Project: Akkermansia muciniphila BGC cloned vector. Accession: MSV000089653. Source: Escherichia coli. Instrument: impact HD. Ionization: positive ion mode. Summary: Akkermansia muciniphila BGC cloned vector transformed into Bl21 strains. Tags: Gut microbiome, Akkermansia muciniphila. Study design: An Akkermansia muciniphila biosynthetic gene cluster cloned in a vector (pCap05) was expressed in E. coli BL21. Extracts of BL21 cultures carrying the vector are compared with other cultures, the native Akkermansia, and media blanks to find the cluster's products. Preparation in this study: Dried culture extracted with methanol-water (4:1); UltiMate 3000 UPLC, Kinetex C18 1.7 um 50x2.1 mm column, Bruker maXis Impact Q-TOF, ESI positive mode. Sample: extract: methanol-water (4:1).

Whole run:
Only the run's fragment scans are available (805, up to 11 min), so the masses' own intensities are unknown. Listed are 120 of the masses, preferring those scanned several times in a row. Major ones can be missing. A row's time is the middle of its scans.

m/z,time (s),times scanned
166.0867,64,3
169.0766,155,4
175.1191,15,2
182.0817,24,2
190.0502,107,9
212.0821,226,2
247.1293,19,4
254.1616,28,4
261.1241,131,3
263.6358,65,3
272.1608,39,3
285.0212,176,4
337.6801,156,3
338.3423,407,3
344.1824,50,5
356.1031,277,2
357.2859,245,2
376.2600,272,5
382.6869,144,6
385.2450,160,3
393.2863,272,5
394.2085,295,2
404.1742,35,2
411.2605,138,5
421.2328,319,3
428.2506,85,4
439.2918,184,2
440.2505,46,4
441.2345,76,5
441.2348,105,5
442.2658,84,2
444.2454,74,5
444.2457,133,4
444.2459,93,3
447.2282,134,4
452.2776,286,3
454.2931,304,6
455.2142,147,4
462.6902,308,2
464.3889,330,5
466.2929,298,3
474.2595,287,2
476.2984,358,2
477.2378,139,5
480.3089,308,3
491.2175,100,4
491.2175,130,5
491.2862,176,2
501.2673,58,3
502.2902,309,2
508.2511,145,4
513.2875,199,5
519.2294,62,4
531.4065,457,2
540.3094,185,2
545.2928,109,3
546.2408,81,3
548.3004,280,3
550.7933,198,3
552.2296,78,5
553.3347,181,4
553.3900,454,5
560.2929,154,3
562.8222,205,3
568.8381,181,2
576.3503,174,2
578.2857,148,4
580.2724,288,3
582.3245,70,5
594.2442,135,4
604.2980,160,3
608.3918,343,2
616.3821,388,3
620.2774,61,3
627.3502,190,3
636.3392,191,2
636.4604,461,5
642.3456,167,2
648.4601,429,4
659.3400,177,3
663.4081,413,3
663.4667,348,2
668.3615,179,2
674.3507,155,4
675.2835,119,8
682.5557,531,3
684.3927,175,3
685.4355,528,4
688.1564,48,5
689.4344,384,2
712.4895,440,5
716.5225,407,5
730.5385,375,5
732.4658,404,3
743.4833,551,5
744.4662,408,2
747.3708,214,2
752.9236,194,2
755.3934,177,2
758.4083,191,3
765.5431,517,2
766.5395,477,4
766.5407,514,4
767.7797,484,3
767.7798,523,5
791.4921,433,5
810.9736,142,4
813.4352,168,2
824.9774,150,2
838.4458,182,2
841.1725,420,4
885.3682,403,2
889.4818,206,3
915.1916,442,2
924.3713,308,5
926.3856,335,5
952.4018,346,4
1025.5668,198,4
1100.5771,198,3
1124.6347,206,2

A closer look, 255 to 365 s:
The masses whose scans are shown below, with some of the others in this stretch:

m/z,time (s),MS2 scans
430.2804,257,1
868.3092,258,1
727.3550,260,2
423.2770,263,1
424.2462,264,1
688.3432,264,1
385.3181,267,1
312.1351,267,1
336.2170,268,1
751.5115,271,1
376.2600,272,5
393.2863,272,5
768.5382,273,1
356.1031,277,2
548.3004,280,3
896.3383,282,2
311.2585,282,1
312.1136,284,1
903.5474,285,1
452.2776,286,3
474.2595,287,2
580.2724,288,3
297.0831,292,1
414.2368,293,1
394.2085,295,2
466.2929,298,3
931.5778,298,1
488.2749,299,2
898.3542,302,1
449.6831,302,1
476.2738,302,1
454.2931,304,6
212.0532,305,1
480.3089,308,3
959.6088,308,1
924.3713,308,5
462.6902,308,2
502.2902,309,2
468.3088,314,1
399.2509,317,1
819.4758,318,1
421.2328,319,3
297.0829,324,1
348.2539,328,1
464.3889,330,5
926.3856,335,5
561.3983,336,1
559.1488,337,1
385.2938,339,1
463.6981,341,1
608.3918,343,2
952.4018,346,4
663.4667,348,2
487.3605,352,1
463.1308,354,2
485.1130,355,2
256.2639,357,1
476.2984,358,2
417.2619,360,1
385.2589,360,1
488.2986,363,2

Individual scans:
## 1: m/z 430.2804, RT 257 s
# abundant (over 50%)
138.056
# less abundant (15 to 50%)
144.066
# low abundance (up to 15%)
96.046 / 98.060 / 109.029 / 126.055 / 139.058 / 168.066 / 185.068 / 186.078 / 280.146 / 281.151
Composition C22H40NO7+; not identified further. Confidence 0.99. Class: Organooxygen compounds.
Structure candidates for C22H41NO8 [M+H-H2O]+, most likely first:
- 0.09 CCCCCCCCCCCC(O)CC(=O)OC1C(O)C(CO)OC(O)C1NC(C)=O
- 0.91 not listed
Fragment ions:
- 168.066: C8H10NO3+
- 144.066: C6H10NO3+
- 138.056: C7H8NO2+
- 126.055: C6H8NO2+
- 109.029: C6H5O2+
- 98.060: C5H8NO+

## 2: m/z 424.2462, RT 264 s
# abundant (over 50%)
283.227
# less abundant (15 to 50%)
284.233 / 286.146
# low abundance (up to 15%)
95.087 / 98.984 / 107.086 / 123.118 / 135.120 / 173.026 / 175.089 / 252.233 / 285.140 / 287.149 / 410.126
[M+H]+ of LPE 14:1, C19H38NO7P (rule-based lipid annotation).
Fragment ions:
- 283.227: C17H31O3+ loss of C2H8NO4P
- 252.233: C16H30NO+ loss of C3H9O6P
- 123.118: C9H15+
- 107.086: C8H11+
- 98.984: H4O4P+
- 95.087: C7H11+

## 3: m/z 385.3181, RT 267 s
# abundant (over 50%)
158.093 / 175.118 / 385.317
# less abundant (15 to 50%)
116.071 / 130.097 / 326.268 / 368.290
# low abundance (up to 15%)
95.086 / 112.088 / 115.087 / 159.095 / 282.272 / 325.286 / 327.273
C20H41N4O3+; most likely C20H40N4O3 as [M+H]+. No structure assigned. Confidence 0.99.
Structure candidates for C20H40N4O3 [M+H]+, most likely first:
- 0.21 C14:0 N-Acyl Arginine, CCCCCCCCCCCCCC(=O)NC(CCCN=C(N)N)C(=O)O
- 0.79 not listed
Fragment ions:
- 385.317: precursor
- 325.286: C19H37N2O2+ loss of CH4N2O
- 158.093: C6H12N3O2+
- 130.097: C5H12N3O+
- 116.071: C5H10NO2+
- 115.087: C5H11N2O+
- 112.088: C5H10N3+
- 95.086: C7H11+

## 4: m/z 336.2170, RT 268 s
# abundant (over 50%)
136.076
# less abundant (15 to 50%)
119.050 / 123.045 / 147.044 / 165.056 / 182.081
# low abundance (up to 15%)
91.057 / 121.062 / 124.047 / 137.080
[M+H]+ of C10:0 N-Acyl Tyrosine (C19H29NO4); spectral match. CCCCCCCCCC(=O)NC(Cc1ccc(O)cc1)C(=O)O. Belongs to Carboxylic acids and derivatives.
Fragment ions:
- 182.081: C9H12NO3+ from *NC(Cc1ccc(O)cc1)C(=O)O
- 165.056: C9H9O3+ from *C(Cc1ccc(O)cc1)C(=O)O
- 147.044: C9H7O2+ loss of C10H23NO2
- 136.076: C8H10NO+ tyrosine immonium
- 123.045: C7H7O2+
- 119.050: C8H7O+

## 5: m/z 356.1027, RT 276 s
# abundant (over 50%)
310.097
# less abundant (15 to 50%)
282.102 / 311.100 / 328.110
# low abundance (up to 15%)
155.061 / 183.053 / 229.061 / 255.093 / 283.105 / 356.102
C21H14N3O3+; most likely C21H13N3O3 as [M+H]+. No structure assigned. Confidence 0.99.
Structure candidates for C21H13N3O3 [M+H]+, most likely first:
- 0.43 Pityriacitrin B, O=C(O)c1cc2c([nH]c3ccccc32)c(C(=O)c2c[nH]c3ccccc23)n1
- 0.10 O=C(O)c1cc2c([nH]c3ccccc32)c(=O)c(-c2c[nH]c3ccccc23)n1
- 0.47 not listed
Fragment ions:
- 356.102: precursor
- 328.110: C20H14N3O2+ loss of CO
- 310.097: C20H12N3O+ loss of CH2O2
- 282.102: C19H12N3+ loss of C2H2O3
- 255.093: C18H11N2+ loss of C3H3NO3
- 229.061: C12H9N2O3+ loss of C9H5N
- 155.061: C10H7N2+

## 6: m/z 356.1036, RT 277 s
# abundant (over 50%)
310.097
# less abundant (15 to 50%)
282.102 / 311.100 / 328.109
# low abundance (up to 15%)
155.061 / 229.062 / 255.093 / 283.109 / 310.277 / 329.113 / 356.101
Precursor loses CO to 328.109, C2H2O3 to 282.102. No formula scored well. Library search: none.

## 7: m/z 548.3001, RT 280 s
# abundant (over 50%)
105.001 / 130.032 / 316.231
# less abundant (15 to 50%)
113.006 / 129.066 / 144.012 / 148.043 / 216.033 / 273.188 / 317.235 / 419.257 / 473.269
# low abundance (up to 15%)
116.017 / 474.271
C25H46N3O8S+; most likely C25H45N3O8S as [M+H]+. No structure assigned. Confidence 0.94. Class: Carboxylic acids and derivatives.
Structure candidates for C25H45N3O8S [M+H]+, most likely first:
- 0.20 CCCCCCCCCCCCOC(=O)CCSCC(NC(=O)CCC(N)C(=O)O)C(=O)NCC(=O)O (in silico)
- 0.80 not listed
Fragment ions:
- 473.269: C23H41N2O6S+ loss of C2H5NO2
- 419.257: C20H39N2O5S+ loss of C5H7NO3
- 316.231: C17H34NO2S+
- 273.188: C15H29O2S+
- 216.033: C8H10NO4S+
- 148.043: C5H10NO2S+
- 144.012: C5H6NO2S+
- 130.032: C5H8NOS+
- 129.066: C5H9N2O2+
- 116.017: C4H6NOS+
- 113.006: C5H5OS+
- 105.001: C3H5O2S+

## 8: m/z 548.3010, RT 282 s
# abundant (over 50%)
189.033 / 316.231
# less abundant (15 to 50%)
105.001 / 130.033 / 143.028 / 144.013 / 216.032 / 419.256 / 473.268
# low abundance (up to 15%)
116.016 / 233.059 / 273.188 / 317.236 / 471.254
C25H46N3O8S+; most likely C25H45N3O8S as [M+H]+. No structure assigned. Confidence 0.90. Class: Carboxylic acids and derivatives. This scan alone may not settle the call.
Structure candidates for C25H45N3O8S [M+H]+, most likely first:
- 0.16 CCCCCCCCCCCCOC(=O)CCSCC(NC(=O)CCC(N)C(=O)O)C(=O)NCC(=O)O (in silico)
- 0.84 not listed
Fragment ions:
- 473.268: C23H41N2O6S+ loss of C2H5NO2
- 471.254: C23H39N2O6S+ loss of C2H7NO2
- 419.256: C23H35N2O5+
- 316.231: C17H34NO2S+
- 273.188: C15H29O2S+
- 189.033: C6H9N2O3S+
- 143.028: C5H7N2OS+
- 130.033: C5H8NOS+
- 116.016: C4H6NOS+
- 105.001: C3H5O2S+

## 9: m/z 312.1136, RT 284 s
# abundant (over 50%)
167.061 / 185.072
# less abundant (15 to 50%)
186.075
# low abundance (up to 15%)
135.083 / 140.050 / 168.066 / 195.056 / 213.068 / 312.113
C20H14N3O+; most likely C20H13N3O as [M+H]+. No structure assigned. Confidence 0.99.
Structure candidates for C20H13N3O [M+H]+, most likely first:
- 0.50 (1H-Indol-3-yl)(9H-pyrido[3,4-b]indol-1-yl)methanone, O=C(c1c[nH]c2ccccc12)c1nccc2c1[nH]c1ccccc12
- 0.12 Marinoquinoline F, O=C(c1c[nH]c2ccccc12)c1nc2ccccc2c2cc[nH]c12
- 0.38 not listed
Fragment ions:
- 312.113: precursor
- 195.056: C12H7N2O+ loss of C8H7N
- 185.072: C11H9N2O+ loss of C9H5N
- 167.061: C11H7N2+ loss of C9H7NO
- 140.050: C10H6N+ loss of C10H8N2O

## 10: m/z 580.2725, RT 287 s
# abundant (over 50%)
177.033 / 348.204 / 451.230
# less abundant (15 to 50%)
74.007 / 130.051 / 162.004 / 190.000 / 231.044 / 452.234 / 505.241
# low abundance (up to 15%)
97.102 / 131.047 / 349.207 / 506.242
C25H46N3O8S2+; most likely C25H45N3O8S2 as [M+H]+. No structure assigned. Confidence 0.90.
Fragment ions:
- 505.241: C23H41N2O6S2+ loss of C2H5NO2
- 451.230: C20H39N2O5S2+ loss of C5H7NO3
- 190.000: C6H8NO2S2+
- 130.051: C5H8NO3+
- 97.102: C7H13+

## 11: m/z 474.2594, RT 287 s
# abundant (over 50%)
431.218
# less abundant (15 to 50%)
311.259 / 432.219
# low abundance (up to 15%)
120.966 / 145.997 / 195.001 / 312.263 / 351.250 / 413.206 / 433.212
Tentatively the lipid LPE 16:1 (C21H42NO7P, [M+Na]+). Confidence 0.52.
Fragment ions:
- 431.218: C19H37NaO7P+ loss of C2H5N
- 413.206: C19H35NaO6P+ loss of C2H7NO
- 351.250: C19H36NaO4+ loss of C2H6NO3P
- 311.259: C19H35O3+ loss of C2H7NNaO4P
- 145.997: C2H6NNaO3P+

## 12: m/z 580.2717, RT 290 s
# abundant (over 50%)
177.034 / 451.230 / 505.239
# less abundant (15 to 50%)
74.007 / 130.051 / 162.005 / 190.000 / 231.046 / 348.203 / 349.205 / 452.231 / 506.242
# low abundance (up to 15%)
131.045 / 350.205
C25H46N3O8S2+; most likely C25H45N3O8S2 as [M+H]+. No structure assigned. Confidence 0.89. Class: Carboxylic acids and derivatives.
Fragment ions:
- 505.239: C23H41N2O6S2+ loss of C2H5NO2
- 451.230: C20H39N2O5S2+ loss of C5H7NO3
- 162.005: C5H8NOS2+
- 131.045: C4H7N2O3+
- 130.051: C5H8NO3+
- 74.007: C2H4NS+

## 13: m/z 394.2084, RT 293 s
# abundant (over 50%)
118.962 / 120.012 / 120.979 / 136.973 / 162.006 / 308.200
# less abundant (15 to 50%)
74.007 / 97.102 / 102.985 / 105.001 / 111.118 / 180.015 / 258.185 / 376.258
Low-mass fragments fit 111.118 C8H15+, 97.102 C7H13+. No formula scored well. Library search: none.

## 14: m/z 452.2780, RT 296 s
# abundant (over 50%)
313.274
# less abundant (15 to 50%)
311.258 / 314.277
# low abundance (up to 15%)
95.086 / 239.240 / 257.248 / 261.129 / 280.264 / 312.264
Elutes with scan 11, and the two masses fit one molecule, C21H42NO7P, as [M+Na]+ there and [M+H]+ here. That would make the ion C21H43NO7P+.
Fragment ions:
- 313.274: C19H37O3+ loss of C2H6NO4P
- 311.258: C19H35O3+ loss of C2H8NO4P
- 280.264: C18H34NO+ loss of C3H9O6P
- 257.248: C16H33O2+ loss of C5H10NO5P
- 95.086: C7H11+

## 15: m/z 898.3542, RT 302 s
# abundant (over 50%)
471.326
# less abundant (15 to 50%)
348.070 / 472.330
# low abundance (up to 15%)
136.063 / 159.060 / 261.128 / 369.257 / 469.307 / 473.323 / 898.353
C35H62N7O14P2S+; most likely C35H61N7O14P2S as [M+H]+. No structure assigned. Confidence 0.73.
Structure candidates for C35H61N7O14P2S [M+H]+, most likely first:
- 0.39 CCCCCCCCCCCCCC(=O)SCCNC(=O)CCNC(=O)C(O)C(C)(C)COP(=O)(O)OP(=O)(O)OCC1OC(n2cnc3c(N)ncnc32)C(O)C1O
- 0.61 not listed

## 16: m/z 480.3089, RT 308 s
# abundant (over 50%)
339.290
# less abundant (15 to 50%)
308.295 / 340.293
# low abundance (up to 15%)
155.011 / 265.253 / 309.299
lysophosphatidylethanolamine; LPE 18:1; C23H46NO7P; [M+H]+. The chain is known only by its carbons and double bonds.
Fragment ions:
- 339.290: C21H39O3+ loss of C2H8NO4P
- 308.295: C20H38NO+ loss of C3H9O6P
- 265.253: C18H33O+
- 155.011: C3H8O5P+

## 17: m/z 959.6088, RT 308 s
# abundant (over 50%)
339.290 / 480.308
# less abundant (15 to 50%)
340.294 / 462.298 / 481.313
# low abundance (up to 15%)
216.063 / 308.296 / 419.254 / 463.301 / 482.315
Elutes with scan 16, and together they fit one molecule, C23H46NO7P, as [M+H]+ there and [2M+H]+ here. That would make the ion C46H93N2O14P2+.
Fragment ions:
- 462.298: C23H45NO6P+
- 339.290: C21H39O3+
- 308.296: C20H38NO+
- 216.063: C5H15NO6P+

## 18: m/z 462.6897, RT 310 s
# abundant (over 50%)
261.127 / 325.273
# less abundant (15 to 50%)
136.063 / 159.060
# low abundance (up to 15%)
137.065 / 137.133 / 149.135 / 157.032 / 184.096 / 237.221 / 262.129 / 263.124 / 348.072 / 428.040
Low-mass fragments fit 137.133 C10H17+. No formula scored well. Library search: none.

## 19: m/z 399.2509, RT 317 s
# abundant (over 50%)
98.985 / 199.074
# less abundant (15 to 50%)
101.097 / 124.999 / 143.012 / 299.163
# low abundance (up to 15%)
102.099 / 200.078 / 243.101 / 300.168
[M+H]+ of C18H39O7P. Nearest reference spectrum Tri(butoxyethyl)phosphate, CCCCOCCOP(=O)(OCCOCCCC)OCCOCCCC; the fit is partial, so an isomer is as likely. (Organic acids and derivatives / Organic phosphoric acids and derivatives).
Fragment ions:
- 299.163: C12H28O6P+ loss of C6H12O
- 243.101: C8H20O6P+ loss of C10H20O
- 199.074: C6H16O5P+
- 143.012: C2H8O5P+
- 124.999: C2H6O4P+

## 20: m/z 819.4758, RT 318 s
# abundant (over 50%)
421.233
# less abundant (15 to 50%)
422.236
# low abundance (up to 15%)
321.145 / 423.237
Elutes with scan 19, and together they fit one molecule, C18H39O7P, as [M+H]+ there and [2M+Na]+ here. So this ion is probably C36H78NaO14P2+.
Fragment ions:
- 421.233: C18H39NaO7P+
- 321.145: C12H27NaO6P+

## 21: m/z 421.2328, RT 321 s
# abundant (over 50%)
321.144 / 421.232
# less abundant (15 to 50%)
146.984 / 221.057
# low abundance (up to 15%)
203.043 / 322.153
Appears at about the same time as scan 19, and together they fit one molecule, C18H39O7P, as [M+H]+ there and [M+Na]+ here. So this ion is probably C18H39NaO7P+.

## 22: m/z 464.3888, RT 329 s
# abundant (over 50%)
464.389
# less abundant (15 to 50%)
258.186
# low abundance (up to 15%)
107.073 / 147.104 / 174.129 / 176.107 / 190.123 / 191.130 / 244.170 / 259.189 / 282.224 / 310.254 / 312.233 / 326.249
Candidate ion formulas, none certain: C32H50NO+ 0.68. Top candidate: [M+H]+ of C32H49NO. Assuming C32H50NO+: assigned product ions: 326.249 C22H32NO+, 312.233 C21H30NO+, 310.254 C22H32N+, 282.224 C20H28N+, 258.186 C17H24NO+, 244.170 C16H22NO+, 190.123 C12H16NO+, 176.107 C11H14NO+. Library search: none.

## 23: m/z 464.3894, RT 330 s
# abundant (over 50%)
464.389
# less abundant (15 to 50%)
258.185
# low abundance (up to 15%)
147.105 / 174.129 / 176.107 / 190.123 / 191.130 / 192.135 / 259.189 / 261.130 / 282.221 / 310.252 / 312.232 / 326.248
Low-mass fragments fit 174.129 C12H16N+. No formula scored well. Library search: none.

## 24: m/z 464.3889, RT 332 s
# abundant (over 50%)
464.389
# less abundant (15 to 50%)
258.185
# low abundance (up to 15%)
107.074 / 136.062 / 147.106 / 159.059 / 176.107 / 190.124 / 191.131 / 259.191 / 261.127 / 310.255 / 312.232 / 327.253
No formula scored well. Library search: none.

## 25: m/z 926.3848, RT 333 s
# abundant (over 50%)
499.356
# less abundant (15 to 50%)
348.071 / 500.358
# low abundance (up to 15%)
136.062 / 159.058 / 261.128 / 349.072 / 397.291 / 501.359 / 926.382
[M+H]+ of C37H65N7O14P2S; probably CCCCCCCCCCCCCCCC(=O)SCCNC(=O)CCNC(=O)C(O)C(C)(C)COP(=O)(O)OP(=O)(O)OCC1OC(n2cnc3c(N)ncnc32)C(O)C1O or a near isomer. Confidence 0.78.
Fragment ions:
- 926.382: precursor
- 136.062: C5H6N5+

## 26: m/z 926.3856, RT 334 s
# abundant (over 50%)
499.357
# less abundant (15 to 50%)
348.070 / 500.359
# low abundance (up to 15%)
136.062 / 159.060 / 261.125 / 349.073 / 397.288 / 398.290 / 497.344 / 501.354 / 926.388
[M+H]+ of C37H65N7O14P2S; probably CCCCCCCCCCCCCCCC(=O)SCCNC(=O)CCNC(=O)C(O)C(C)(C)COP(=O)(O)OP(=O)(O)OCC1OC(n2cnc3c(N)ncnc32)C(O)C1O or a near isomer. Confidence 0.78. Class: Fatty Acyls.
Fragment ions:
- 926.388: precursor
- 159.060: C6H11N2OS+
- 136.062: C5H6N5+

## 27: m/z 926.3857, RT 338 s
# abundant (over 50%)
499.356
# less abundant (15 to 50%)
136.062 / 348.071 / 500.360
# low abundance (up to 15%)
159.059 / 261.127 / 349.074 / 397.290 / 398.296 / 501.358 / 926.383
[M+H]+ of C37H65N7O14P2S; probably CCCCCCCCCCCCCCCC(=O)SCCNC(=O)CCNC(=O)C(O)C(C)(C)COP(=O)(O)OP(=O)(O)OCC1OC(n2cnc3c(N)ncnc32)C(O)C1O or a near isomer. Confidence 0.78. Class: Fatty Acyls.
Fragment ions:
- 926.383: precursor
- 159.059: C6H11N2OS+

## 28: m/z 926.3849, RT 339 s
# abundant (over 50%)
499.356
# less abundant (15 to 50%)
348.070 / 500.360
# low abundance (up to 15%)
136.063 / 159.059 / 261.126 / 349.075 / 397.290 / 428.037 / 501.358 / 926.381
[M+H]+ of C37H65N7O14P2S; probably CCCCCCCCCCCCCCCC(=O)SCCNC(=O)CCNC(=O)C(O)C(C)(C)COP(=O)(O)OP(=O)(O)OCC1OC(n2cnc3c(N)ncnc32)C(O)C1O or a near isomer. Confidence 0.78. Class: Fatty Acyls.
Fragment ions:
- 926.381: precursor
- 159.059: C6H11N2OS+
- 136.063: C5H6N5+

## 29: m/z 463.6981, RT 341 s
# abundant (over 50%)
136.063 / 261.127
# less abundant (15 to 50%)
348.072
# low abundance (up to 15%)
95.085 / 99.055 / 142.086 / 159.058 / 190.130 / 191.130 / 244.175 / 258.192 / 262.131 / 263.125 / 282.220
Low-mass fragments fit 142.086 C7H12NO2+, 99.055 C4H7N2O+. No formula scored well. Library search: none.

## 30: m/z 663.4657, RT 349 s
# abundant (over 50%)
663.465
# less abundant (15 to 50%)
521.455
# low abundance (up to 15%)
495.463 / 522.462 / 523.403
C33H68NaO11+; most likely C33H68O11 as [M+Na]+. No structure assigned. This ion alone may not settle the call. Confidence 0.77.
Fragment ions:
- 663.465: precursor
- 521.455: C31H62NaO4+ loss of C2H6O7

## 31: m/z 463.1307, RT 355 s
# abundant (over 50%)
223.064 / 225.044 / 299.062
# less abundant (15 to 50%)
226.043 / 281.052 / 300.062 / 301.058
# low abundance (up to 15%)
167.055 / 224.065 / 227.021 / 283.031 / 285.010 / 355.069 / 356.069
No formula scored well. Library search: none.

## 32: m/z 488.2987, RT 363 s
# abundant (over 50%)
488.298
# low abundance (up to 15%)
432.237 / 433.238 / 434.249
Tentative composition C26H43NNaO6+. This scan alone may not settle the call. Confidence 0.87.
Fragment ions:
- 488.298: precursor
- 432.237: C22H35NNaO6+ loss of C4H8

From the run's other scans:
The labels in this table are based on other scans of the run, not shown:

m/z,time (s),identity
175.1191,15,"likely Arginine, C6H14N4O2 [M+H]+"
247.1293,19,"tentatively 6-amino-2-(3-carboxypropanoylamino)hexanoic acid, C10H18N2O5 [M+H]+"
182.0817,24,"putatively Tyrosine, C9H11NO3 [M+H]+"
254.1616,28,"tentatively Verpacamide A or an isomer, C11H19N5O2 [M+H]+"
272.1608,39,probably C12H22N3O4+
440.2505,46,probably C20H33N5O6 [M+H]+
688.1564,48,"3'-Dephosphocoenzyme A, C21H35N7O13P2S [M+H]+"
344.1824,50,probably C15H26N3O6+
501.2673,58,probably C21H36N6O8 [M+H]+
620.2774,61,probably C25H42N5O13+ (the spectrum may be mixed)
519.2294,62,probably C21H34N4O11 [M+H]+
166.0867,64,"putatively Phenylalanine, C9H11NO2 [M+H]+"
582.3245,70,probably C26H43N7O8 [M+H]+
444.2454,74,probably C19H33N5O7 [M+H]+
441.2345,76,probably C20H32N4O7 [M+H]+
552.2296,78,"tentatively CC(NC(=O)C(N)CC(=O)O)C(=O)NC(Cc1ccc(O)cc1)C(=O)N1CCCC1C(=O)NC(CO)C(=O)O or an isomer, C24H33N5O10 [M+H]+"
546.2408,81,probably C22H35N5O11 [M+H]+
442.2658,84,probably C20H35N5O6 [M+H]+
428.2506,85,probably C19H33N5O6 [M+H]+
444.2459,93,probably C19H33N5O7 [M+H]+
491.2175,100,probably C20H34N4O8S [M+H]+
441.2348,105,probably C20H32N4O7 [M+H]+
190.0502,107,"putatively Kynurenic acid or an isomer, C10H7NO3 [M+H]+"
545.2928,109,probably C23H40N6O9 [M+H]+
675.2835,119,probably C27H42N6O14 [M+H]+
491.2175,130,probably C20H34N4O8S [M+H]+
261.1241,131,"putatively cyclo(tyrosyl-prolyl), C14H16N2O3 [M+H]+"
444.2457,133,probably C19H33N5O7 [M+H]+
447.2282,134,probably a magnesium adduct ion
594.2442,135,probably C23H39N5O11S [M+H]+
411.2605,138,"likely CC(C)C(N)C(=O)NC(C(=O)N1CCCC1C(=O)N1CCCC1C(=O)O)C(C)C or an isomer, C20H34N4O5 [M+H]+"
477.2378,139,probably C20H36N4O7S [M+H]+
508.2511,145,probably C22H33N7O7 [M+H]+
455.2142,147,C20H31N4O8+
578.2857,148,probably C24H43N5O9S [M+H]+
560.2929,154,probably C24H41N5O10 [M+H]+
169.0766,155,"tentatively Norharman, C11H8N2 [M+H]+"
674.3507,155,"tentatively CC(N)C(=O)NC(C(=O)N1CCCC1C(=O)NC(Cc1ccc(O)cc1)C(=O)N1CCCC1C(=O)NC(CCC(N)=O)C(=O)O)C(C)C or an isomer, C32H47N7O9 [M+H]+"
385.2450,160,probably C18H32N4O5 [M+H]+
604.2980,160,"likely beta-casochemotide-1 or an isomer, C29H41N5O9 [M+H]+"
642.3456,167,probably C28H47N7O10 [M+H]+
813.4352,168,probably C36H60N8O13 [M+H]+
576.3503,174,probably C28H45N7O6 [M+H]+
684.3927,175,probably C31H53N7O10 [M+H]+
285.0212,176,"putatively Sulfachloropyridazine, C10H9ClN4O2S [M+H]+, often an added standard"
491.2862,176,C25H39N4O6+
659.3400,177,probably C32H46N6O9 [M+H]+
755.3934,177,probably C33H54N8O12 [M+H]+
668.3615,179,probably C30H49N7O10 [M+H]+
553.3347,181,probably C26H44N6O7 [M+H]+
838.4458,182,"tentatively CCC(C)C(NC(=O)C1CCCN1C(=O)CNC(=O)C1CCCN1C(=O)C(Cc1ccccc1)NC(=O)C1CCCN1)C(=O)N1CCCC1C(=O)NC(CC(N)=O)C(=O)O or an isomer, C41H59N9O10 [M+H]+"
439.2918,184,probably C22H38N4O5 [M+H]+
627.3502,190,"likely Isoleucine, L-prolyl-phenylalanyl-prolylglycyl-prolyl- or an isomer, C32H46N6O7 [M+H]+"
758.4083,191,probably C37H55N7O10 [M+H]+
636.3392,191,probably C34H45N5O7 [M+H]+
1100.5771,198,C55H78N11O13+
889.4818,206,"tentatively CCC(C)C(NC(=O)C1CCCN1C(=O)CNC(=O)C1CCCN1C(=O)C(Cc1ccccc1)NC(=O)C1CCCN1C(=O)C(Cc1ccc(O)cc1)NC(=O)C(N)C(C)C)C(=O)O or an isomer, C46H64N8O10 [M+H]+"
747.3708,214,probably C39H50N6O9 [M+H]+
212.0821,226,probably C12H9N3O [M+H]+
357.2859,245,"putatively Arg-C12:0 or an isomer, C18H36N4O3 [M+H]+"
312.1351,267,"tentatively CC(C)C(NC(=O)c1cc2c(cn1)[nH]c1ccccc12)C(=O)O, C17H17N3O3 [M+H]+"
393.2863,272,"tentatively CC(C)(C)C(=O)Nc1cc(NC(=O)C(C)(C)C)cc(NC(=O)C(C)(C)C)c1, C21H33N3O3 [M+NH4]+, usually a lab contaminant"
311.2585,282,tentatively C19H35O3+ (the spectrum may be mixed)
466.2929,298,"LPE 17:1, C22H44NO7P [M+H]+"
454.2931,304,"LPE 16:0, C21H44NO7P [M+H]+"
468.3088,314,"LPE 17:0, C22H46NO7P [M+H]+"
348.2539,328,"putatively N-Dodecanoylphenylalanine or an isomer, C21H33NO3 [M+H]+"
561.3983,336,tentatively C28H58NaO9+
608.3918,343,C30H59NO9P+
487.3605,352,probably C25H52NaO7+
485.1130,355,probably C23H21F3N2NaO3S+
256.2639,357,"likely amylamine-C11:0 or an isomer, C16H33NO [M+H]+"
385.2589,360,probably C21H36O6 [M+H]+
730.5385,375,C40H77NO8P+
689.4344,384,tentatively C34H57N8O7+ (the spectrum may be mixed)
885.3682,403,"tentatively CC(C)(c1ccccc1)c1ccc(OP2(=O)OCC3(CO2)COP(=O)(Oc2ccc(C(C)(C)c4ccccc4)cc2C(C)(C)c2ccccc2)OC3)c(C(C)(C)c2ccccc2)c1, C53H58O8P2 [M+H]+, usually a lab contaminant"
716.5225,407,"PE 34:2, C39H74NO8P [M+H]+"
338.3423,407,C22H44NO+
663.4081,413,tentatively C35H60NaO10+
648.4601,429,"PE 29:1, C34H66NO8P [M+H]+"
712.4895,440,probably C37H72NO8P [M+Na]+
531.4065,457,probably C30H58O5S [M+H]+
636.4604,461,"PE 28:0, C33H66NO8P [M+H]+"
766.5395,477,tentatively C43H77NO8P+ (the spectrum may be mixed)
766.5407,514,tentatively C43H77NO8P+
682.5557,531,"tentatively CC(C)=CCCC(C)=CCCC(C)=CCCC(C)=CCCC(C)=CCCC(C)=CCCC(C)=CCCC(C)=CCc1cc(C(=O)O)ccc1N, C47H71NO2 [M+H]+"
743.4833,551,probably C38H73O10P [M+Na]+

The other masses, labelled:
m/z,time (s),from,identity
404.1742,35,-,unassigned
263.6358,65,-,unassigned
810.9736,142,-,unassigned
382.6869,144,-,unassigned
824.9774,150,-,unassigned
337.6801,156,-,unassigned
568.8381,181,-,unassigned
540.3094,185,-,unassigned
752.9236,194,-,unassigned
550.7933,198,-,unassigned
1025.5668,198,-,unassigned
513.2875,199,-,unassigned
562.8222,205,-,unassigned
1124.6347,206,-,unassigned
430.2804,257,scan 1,C22H40NO7+
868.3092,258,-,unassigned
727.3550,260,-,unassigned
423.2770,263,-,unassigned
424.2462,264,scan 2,"LPE 14:1, C19H38NO7P [M+H]+"
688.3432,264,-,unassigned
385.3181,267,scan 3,probably C20H40N4O3 [M+H]+
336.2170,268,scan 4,"putatively C10:0 N-Acyl Tyrosine, C19H29NO4 [M+H]+"
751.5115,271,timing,"probably [2M+H]+ of the molecule that gives 393.2863 (C21H33N3O3), usually a lab contaminant"
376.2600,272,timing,"probably [M+H]+ of the molecule that gives 393.2863 (C21H33N3O3), usually a lab contaminant"
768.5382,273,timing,"probably [2M+NH4]+ of the molecule that gives 393.2863 (C21H33N3O3), usually a lab contaminant"
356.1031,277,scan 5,probably C21H13N3O3 [M+H]+
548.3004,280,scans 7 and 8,probably C25H45N3O8S [M+H]+
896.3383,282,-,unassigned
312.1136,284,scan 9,probably C20H13N3O [M+H]+
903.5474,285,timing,probably [2M+H]+ of the molecule that gives 474.2595 (tentatively LPE 16:1)
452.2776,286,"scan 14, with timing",probably [M+H]+ of the molecule that gives 474.2595 (tentatively LPE 16:1)
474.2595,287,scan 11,"tentatively LPE 16:1, C21H42NO7P [M+Na]+"
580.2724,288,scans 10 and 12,probably C25H45N3O8S2 [M+H]+
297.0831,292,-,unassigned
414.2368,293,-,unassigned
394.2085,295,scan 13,unassigned
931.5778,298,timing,probably [2M+H]+ of the molecule that gives 466.2929 (LPE 17:1)
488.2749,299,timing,probably [M+Na]+ of the molecule that gives 466.2929 (LPE 17:1)
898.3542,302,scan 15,probably C35H61N7O14P2S [M+H]+
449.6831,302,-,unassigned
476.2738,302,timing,probably [M+Na]+ of the molecule that gives 454.2931 (LPE 16:0)
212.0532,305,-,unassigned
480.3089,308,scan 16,"LPE 18:1, C23H46NO7P [M+H]+"
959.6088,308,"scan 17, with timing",probably [2M+H]+ of the molecule that gives 480.3089 (LPE 18:1)
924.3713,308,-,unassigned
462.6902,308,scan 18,unassigned
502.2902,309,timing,probably [M+Na]+ of the molecule that gives 480.3089 (LPE 18:1)
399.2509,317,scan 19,"tentatively Tri(butoxyethyl)phosphate or an isomer, C18H39O7P [M+H]+, usually a lab contaminant"
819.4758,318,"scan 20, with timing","probably [2M+Na]+ of the molecule that gives 399.2509 (tentatively Tri(butoxyethyl)phosphate or an isomer), usually a lab contaminant"
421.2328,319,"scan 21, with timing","probably [M+Na]+ of the molecule that gives 399.2509 (tentatively Tri(butoxyethyl)phosphate or an isomer), usually a lab contaminant"
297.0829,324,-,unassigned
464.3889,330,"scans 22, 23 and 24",unassigned
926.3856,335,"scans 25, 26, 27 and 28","likely CCCCCCCCCCCCCCCC(=O)SCCNC(=O)CCNC(=O)C(O)C(C)(C)COP(=O)(O)OP(=O)(O)OCC1OC(n2cnc3c(N)ncnc32)C(O)C1O or an isomer, C37H65N7O14P2S [M+H]+"
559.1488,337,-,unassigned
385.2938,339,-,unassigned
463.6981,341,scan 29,unassigned
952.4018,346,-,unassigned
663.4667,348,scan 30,probably C33H68O11 [M+Na]+
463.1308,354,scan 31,unassigned
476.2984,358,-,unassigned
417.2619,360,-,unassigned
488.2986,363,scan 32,tentatively C26H43NNaO6+
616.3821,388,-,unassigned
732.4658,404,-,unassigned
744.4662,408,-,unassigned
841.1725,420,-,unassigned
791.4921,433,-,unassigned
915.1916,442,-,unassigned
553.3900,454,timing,probably [M+Na]+ of the molecule that gives 531.4065 (C30H58O5S)
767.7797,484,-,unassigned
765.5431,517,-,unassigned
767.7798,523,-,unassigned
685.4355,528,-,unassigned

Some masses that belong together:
- At 272 s, 4 masses probably come from one molecule, tentatively CC(C)(C)C(=O)Nc1cc(NC(=O)C(C)(C)C)cc(NC(=O)C(C)(C)C)c1 (C21H33N3O3), usually a lab contaminant: 393.2863 [M+NH4]+, 376.2600 [M+H]+, 751.5115 [2M+H]+ and 768.5382 [2M+NH4]+.
- At 287 s, 3 masses probably come from one molecule, tentatively LPE 16:1 (C21H42NO7P): 474.2595 [M+Na]+, 452.2776 [M+H]+ and 903.5474 [2M+H]+.
- At 298 s, 3 masses probably come from one molecule, LPE 17:1 (C22H44NO7P): 466.2929 [M+H]+, 488.2749 [M+Na]+ and 931.5778 [2M+H]+.
- At 304 s, 2 masses probably come from one molecule, LPE 16:0 (C21H44NO7P): 454.2931 [M+H]+ and 476.2738 [M+Na]+.
- At 308 s, 3 masses probably come from one molecule, LPE 18:1 (C23H46NO7P): 480.3089 [M+H]+, 502.2902 [M+Na]+ and 959.6088 [2M+H]+.
- At 317 s, 3 masses probably come from one molecule, tentatively Tri(butoxyethyl)phosphate or an isomer (C18H39O7P), usually a lab contaminant: 399.2509 [M+H]+, 421.2328 [M+Na]+ and 819.4758 [2M+Na]+.
- At 457 s, 2 masses probably come from one molecule, C30H58O5S: 531.4065 [M+H]+ and 553.3900 [M+Na]+.